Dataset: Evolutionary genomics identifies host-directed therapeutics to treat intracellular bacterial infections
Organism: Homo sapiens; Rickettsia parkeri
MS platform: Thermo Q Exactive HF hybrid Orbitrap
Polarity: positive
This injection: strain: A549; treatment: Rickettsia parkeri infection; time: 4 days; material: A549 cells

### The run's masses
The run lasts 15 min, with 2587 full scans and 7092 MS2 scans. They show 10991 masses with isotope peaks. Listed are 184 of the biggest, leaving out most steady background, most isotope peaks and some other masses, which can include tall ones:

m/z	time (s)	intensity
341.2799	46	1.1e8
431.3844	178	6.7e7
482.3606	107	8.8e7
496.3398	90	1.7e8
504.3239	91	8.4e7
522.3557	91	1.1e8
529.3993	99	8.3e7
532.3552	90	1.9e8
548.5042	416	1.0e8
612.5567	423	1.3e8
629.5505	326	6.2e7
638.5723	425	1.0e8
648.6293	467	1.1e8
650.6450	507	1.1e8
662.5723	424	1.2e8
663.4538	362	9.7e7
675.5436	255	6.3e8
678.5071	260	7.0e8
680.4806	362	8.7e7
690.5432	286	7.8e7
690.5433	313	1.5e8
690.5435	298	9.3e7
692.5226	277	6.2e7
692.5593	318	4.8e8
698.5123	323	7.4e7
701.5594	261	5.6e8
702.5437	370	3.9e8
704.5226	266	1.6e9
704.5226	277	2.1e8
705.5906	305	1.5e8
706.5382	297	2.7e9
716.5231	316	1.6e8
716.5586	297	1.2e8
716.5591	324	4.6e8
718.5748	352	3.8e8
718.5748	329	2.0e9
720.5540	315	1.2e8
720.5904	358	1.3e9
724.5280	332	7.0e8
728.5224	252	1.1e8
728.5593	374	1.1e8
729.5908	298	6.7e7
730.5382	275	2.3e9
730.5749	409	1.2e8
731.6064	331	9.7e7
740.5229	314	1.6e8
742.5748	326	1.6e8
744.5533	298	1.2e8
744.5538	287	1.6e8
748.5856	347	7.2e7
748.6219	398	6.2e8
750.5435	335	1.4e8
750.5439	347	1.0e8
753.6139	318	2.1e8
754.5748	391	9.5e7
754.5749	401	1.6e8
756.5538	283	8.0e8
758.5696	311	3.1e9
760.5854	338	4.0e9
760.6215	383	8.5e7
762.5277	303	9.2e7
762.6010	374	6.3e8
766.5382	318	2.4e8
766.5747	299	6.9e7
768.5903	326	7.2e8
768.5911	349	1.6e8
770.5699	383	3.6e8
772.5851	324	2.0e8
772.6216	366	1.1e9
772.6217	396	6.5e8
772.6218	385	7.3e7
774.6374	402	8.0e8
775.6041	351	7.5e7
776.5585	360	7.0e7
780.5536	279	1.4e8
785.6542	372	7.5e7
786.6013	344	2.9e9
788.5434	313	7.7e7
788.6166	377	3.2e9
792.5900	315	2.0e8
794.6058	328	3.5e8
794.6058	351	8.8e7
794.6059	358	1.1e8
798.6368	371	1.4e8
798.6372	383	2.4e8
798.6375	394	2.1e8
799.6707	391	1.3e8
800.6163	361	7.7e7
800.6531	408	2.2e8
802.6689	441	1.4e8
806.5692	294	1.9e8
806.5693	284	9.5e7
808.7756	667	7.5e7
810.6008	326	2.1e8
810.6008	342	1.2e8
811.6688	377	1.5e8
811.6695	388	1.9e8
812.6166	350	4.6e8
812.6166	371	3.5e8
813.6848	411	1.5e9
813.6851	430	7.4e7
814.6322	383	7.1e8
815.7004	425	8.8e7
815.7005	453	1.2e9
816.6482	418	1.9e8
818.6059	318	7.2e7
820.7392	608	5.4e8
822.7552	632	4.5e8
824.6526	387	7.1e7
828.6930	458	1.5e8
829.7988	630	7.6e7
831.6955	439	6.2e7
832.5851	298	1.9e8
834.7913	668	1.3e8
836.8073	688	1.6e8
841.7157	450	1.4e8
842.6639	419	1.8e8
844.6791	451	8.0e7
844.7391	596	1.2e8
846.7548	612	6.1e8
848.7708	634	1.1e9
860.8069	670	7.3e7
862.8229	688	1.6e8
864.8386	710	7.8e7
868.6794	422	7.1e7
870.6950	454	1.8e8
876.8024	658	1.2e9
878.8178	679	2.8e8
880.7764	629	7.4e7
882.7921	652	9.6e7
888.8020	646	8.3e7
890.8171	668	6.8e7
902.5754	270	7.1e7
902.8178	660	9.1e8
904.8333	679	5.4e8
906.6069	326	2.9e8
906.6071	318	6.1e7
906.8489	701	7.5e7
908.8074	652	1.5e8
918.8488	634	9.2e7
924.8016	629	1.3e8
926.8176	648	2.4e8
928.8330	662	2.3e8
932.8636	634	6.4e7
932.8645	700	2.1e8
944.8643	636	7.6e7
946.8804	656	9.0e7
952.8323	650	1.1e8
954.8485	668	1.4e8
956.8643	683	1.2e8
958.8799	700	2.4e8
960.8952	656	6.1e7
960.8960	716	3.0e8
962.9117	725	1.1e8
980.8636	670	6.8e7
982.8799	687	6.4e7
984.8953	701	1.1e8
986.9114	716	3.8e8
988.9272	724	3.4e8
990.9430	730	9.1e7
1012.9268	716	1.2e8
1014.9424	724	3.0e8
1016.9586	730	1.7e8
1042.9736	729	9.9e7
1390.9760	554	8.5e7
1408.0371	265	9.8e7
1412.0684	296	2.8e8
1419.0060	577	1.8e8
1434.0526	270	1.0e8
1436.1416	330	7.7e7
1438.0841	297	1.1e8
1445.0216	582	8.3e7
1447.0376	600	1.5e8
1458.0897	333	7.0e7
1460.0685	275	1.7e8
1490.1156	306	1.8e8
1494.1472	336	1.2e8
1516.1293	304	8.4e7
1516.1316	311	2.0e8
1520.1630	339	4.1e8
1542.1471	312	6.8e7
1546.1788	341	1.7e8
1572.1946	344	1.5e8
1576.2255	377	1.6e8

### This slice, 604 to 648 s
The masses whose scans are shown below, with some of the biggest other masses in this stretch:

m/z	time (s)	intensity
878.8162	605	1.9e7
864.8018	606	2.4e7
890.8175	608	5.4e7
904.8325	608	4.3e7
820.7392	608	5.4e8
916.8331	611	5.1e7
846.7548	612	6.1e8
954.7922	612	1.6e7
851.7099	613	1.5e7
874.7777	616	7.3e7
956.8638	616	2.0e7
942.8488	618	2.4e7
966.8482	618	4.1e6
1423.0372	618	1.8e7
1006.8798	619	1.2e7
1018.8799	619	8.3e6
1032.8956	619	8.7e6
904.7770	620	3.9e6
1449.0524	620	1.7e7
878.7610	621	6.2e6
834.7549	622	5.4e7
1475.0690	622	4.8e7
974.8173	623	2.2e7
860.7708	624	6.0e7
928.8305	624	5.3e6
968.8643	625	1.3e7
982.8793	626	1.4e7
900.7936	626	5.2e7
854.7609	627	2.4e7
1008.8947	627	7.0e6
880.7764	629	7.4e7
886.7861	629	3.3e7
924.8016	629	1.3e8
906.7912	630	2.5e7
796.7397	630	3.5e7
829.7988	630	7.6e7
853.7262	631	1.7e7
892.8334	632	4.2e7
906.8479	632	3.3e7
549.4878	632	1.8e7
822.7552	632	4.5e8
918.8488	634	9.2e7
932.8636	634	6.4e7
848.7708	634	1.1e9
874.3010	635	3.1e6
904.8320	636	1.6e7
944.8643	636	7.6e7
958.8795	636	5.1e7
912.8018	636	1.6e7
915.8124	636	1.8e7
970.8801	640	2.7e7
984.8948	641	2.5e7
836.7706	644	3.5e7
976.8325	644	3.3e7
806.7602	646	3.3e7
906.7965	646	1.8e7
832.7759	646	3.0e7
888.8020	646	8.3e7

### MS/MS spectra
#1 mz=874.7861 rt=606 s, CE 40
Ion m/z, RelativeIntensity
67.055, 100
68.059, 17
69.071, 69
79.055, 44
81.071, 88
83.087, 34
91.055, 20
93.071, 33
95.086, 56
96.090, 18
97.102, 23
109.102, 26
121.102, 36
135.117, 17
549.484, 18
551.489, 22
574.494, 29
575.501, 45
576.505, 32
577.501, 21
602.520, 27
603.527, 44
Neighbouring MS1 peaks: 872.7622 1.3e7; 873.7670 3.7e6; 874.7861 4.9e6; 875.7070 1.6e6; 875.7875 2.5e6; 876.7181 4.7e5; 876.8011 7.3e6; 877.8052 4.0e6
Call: The ion is C55H104NO6+. (p = 0.94). Likely class: Glycerolipids.
Peak assignments: 67.055: C5H7+; 69.071: C5H9+; 79.055: C6H7+; 81.071: C6H9+; 83.087: C6H11+; 91.055: C7H7+; 93.071: C7H9+; 95.086: C7H11+; 97.102: C7H13+; 109.102: C8H13+; 121.102: C9H13+; 135.117: C10H15+; 602.520: C38H68NO4+; 603.527: C38H69NO4+•

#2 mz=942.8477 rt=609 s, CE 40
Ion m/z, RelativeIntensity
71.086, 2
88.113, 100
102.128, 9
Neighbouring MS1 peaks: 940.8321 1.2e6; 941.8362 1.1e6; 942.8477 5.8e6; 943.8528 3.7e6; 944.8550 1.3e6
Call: Tentative composition C60H112NO6+. (p = 0.83)

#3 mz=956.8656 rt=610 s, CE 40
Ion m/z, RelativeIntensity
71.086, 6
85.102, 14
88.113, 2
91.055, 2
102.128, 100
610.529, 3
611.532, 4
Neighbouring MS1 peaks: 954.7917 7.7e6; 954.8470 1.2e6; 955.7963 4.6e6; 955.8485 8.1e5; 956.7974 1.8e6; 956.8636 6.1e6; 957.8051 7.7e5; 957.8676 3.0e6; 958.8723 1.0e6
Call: Tentative composition C61H114NO6+. (p = 0.88).
Peak assignments: 71.086: C5H11+; 85.102: C6H13+

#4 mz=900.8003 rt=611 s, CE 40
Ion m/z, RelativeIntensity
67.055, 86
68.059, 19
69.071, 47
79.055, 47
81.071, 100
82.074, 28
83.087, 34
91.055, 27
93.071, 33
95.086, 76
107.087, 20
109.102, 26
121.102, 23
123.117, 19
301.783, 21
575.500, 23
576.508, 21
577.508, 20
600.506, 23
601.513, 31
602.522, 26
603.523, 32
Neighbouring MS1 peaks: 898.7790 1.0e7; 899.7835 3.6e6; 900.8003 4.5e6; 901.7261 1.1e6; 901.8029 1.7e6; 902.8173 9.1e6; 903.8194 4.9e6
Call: Tentative composition C57H106NO6+.
Peak assignments: 67.055: C5H7+; 69.071: C5H9+; 79.055: C6H7+; 81.071: C6H9+; 83.087: C6H11+; 91.055: C7H7+; 93.071: C7H9+; 95.086: C7H11+; 107.087: C8H11+; 109.102: C8H13+; 121.102: C9H13+; 123.117: C9H15+

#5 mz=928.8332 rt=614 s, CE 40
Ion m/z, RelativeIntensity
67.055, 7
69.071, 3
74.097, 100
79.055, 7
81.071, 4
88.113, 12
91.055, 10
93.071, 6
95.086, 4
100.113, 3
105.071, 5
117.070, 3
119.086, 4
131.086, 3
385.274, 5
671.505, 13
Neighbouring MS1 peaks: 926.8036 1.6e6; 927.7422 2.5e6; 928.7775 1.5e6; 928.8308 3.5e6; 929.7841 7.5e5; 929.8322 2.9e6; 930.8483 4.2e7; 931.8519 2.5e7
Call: Tentative composition C59H110NO6+. (p = 0.82).
Peak assignments: 67.055: C5H7+; 79.055: C6H7+; 81.071: C6H9+; 91.055: C7H7+; 93.071: C7H9+; 95.086: C7H11+; 105.071: C8H9+

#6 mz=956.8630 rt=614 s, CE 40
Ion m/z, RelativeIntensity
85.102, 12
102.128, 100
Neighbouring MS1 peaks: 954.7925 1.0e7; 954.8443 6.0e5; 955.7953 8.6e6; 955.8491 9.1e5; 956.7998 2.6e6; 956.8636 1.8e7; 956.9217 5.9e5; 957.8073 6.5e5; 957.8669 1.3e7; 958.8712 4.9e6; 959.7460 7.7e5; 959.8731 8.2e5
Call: Tentative composition C61H114NO6+. (p = 0.88).
Peak assignments: 85.102: C6H13+

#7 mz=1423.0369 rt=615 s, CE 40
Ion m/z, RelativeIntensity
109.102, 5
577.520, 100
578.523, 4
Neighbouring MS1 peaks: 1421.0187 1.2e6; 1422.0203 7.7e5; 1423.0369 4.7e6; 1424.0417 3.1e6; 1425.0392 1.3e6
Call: The ion is C77H150NO17P2+. Much of the strong signal is not assigned to this ion.

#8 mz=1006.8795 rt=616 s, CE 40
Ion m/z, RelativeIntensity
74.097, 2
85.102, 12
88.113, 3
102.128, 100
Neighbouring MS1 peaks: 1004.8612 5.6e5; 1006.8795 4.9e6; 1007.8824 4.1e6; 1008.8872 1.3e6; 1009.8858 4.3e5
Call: Tentative composition C65H116NO6+. (p = 0.79).
Peak assignments: 85.102: C6H13+

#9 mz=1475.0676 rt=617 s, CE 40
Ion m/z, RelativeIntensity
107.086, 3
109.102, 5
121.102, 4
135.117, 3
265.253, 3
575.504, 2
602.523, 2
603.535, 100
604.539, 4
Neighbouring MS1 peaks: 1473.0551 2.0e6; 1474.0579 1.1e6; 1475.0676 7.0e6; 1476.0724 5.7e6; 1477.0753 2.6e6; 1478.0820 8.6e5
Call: The ion is C81H154NO17P2+. Much of the strong signal is not assigned to this ion.

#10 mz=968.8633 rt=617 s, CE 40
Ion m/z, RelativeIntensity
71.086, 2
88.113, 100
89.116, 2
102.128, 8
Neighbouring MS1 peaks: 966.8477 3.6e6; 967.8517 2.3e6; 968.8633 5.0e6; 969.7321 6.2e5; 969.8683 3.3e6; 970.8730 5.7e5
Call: Tentative composition C62H114NO6+. A better scan would help confirm this. (p = 0.80)

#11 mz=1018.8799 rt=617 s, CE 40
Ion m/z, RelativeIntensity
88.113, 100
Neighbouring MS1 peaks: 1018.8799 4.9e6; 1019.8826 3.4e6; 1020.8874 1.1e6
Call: Tentative composition C66H116NO6+. (p = 0.83) Likely class: Glycerolipids.

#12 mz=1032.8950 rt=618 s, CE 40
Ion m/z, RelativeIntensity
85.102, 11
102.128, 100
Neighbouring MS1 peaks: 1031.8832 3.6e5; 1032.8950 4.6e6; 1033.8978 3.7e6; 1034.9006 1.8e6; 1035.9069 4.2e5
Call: Tentative composition C67H118NO6+. (p = 0.81). Likely class: Glycerolipids.
Peak assignments: 85.102: C6H13+

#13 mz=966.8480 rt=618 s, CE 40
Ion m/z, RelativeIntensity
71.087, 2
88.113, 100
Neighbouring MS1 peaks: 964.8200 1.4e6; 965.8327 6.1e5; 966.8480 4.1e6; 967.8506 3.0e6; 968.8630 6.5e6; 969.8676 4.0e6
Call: Tentative composition C62H112NO6+. (p = 0.72)

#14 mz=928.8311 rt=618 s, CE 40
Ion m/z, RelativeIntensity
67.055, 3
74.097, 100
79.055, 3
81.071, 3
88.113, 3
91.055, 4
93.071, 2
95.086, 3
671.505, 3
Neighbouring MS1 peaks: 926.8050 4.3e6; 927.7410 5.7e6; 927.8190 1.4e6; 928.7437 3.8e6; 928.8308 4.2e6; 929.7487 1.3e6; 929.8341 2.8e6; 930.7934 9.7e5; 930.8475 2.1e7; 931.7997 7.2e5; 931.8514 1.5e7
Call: Tentative composition C59H110NO6+. (p = 0.82).
Peak assignments: 91.055: C7H7+

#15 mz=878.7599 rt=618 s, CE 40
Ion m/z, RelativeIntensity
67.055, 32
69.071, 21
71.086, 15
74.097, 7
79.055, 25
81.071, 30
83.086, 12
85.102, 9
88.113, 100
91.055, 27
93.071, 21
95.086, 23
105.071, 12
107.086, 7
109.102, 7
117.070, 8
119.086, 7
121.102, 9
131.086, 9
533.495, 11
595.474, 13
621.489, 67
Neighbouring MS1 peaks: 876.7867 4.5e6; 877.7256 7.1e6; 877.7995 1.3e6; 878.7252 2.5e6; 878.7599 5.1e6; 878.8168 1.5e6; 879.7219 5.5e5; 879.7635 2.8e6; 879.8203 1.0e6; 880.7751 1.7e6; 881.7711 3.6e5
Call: The ion is C57H100NO5+. (p = 0.96). Likely class: Glycerolipids.
Peak assignments: 67.055: C5H7+; 69.071: C5H9+; 71.086: C5H11+; 79.055: C6H7+; 81.071: C6H9+; 83.086: C6H11+; 85.102: C6H13+; 91.055: C7H7+; 93.071: C7H9+; 95.086: C7H11+; 105.071: C8H9+; 107.086: C8H11+; 109.102: C8H13+; 117.070: C9H9+; 119.086: C9H11+; 121.102: C9H13+; 131.086: C10H11+; 533.495: C35H65O3+

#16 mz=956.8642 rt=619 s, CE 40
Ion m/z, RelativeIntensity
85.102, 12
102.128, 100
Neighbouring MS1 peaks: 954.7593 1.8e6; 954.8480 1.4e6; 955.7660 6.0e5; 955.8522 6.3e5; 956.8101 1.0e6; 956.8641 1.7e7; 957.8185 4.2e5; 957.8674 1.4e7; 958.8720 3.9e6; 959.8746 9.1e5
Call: Tentative composition C61H114NO6+. (p = 0.88).
Peak assignments: 85.102: C6H13+

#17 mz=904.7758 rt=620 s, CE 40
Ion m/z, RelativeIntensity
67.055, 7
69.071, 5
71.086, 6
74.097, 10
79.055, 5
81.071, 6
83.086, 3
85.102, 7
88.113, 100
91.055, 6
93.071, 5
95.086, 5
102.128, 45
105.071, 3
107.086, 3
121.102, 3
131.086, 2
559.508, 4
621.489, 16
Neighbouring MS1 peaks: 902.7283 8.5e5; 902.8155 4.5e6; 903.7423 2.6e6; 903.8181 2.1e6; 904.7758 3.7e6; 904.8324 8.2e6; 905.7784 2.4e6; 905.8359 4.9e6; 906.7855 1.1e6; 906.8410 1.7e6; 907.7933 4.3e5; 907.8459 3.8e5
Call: The ion is C59H102NO5+. This ion alone may not settle the call. (p = 0.93).
Peak assignments: 67.055: C5H7+; 69.071: C5H9+; 71.086: C5H11+; 74.097: C4H12N+; 79.055: C6H7+; 81.071: C6H9+; 85.102: C6H13+; 88.113: C5H14N+; 91.055: C7H7+; 93.071: C7H9+; 95.086: C7H11+; 102.128: C6H16N+

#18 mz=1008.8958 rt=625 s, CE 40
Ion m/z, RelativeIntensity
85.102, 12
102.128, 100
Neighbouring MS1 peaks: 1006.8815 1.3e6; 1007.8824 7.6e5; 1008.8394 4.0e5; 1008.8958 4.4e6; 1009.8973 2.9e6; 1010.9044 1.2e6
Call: The ion is C65H118NO6+. (p = 0.95). Likely class: Glycerolipids.
Peak assignments: 85.102: C6H13+

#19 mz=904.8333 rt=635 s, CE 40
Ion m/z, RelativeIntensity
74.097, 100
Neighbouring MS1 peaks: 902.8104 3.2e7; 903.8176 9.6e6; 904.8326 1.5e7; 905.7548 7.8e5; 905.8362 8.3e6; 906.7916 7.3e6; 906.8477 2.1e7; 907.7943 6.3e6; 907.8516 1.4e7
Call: Tentative composition C57H110NO6+. (p = 0.89)

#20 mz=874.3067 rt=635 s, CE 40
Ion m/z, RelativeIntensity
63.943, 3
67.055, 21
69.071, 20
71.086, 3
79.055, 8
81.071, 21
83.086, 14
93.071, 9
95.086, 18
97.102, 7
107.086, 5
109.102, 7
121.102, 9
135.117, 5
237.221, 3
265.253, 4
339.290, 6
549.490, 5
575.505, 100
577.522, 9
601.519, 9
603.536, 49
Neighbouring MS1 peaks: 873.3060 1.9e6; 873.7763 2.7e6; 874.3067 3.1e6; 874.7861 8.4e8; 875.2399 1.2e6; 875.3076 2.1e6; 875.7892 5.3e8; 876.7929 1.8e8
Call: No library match. No formula scored well. Fragments with one fitting formula: 135.117 C10H15+, 121.102 C9H13+, 109.102 C8H13+, 107.086 C8H11+, 97.102 C7H13+, 95.086 C7H11+, 93.071 C7H9+, 83.086 C6H11+, 81.071 C6H9+, 79.055 C6H7+, 69.071 C5H9+, 67.055 C5H7+. The spectrum may be mixed.

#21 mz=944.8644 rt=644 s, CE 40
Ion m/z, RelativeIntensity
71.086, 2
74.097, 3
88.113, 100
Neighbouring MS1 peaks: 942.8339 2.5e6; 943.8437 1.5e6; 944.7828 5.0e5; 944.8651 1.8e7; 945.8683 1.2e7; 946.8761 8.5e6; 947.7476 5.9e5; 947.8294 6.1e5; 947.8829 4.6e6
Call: Tentative composition C60H114NO6+. (p = 0.83)

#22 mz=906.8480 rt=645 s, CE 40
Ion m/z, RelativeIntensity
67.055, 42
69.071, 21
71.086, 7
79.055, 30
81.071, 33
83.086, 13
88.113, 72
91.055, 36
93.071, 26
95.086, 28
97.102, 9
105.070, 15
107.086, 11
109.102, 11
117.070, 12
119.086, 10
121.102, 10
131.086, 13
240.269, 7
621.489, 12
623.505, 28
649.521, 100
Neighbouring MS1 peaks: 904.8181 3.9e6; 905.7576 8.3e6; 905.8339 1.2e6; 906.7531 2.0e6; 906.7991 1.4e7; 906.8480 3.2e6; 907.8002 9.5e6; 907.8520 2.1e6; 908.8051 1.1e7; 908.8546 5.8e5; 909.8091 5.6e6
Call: Tentative composition C57H112NO6+. A better scan would help confirm this. (p = 0.83) The spectrum may be mixed.
Peak assignments: 67.055: C5H7+; 69.071: C5H9+; 71.086: C5H11+; 79.055: C6H7+; 81.071: C6H9+; 83.086: C6H11+; 91.055: C7H7+; 93.071: C7H9+; 95.086: C7H11+; 97.102: C7H13+; 105.070: C8H9+; 107.086: C8H11+; 109.102: C8H13+; 117.070: C9H9+; 119.086: C9H11+; 121.102: C9H13+; 131.086: C10H11+

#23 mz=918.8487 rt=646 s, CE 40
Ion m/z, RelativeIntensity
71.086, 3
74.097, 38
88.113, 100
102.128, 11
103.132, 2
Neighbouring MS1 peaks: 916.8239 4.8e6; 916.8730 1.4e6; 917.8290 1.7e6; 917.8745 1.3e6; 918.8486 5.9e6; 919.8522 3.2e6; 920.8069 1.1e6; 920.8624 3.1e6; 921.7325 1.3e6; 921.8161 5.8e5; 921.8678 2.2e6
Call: Tentative composition C58H112NO6+. (p = 0.83)

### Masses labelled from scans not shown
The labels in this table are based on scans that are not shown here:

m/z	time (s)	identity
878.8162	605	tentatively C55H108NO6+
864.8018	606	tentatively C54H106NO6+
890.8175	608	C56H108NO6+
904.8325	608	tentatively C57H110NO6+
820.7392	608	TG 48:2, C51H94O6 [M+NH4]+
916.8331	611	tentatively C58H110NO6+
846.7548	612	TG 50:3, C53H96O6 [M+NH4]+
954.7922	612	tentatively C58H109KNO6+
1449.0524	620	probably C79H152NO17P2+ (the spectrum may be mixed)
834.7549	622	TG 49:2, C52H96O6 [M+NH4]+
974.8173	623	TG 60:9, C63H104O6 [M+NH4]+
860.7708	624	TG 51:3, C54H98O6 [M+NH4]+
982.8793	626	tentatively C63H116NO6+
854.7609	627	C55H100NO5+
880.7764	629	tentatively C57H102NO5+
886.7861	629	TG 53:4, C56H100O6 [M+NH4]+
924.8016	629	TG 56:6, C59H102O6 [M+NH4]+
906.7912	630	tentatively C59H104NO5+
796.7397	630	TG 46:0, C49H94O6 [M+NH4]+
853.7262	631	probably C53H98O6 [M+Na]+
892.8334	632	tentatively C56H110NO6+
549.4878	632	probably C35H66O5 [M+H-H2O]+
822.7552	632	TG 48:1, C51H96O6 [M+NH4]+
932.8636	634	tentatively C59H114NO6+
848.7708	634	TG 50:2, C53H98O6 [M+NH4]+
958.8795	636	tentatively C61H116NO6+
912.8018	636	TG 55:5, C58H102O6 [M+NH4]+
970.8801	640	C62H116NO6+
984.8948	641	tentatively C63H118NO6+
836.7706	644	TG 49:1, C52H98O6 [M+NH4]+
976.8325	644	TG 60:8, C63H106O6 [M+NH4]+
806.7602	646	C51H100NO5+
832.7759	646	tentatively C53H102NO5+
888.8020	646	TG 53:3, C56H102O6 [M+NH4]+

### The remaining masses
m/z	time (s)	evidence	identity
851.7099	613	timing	probably [M+Na]+ of the molecule that gives 846.7548 (TG 50:3)
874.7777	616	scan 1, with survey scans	probably an isotope peak of 872.7704, and not the ion that its scan alone suggests
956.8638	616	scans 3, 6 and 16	tentatively C61H114NO6+
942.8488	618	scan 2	tentatively C60H112NO6+
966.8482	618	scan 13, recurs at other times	tentatively C62H112NO6+ (perhaps background, or a peak's tail)
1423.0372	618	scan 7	probably C77H150NO17P2+ (the spectrum may be mixed)
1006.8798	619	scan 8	tentatively C65H116NO6+
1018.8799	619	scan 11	tentatively C66H116NO6+
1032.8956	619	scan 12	tentatively C67H118NO6+
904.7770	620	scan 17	probably C59H102NO5+
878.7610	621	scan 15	C57H100NO5+
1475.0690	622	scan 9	probably C81H154NO17P2+ (the spectrum may be mixed)
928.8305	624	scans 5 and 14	tentatively C59H110NO6+
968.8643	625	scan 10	tentatively C62H114NO6+
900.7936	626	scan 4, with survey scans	probably an isotope peak of 898.7863, and not the ion that its scan alone suggests
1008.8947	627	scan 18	C65H118NO6+
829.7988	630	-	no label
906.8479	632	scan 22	tentatively C57H112NO6+ (the spectrum may be mixed)
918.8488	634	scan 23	tentatively C58H112NO6+
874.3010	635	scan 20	no label
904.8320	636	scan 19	tentatively C57H110NO6+
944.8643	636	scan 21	tentatively C60H114NO6+
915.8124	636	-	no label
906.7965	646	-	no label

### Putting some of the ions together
- At 612 s, 2 masses probably come from one molecule, TG 50:3 (C53H96O6): 846.7548 [M+NH4]+ and 851.7099 [M+Na]+.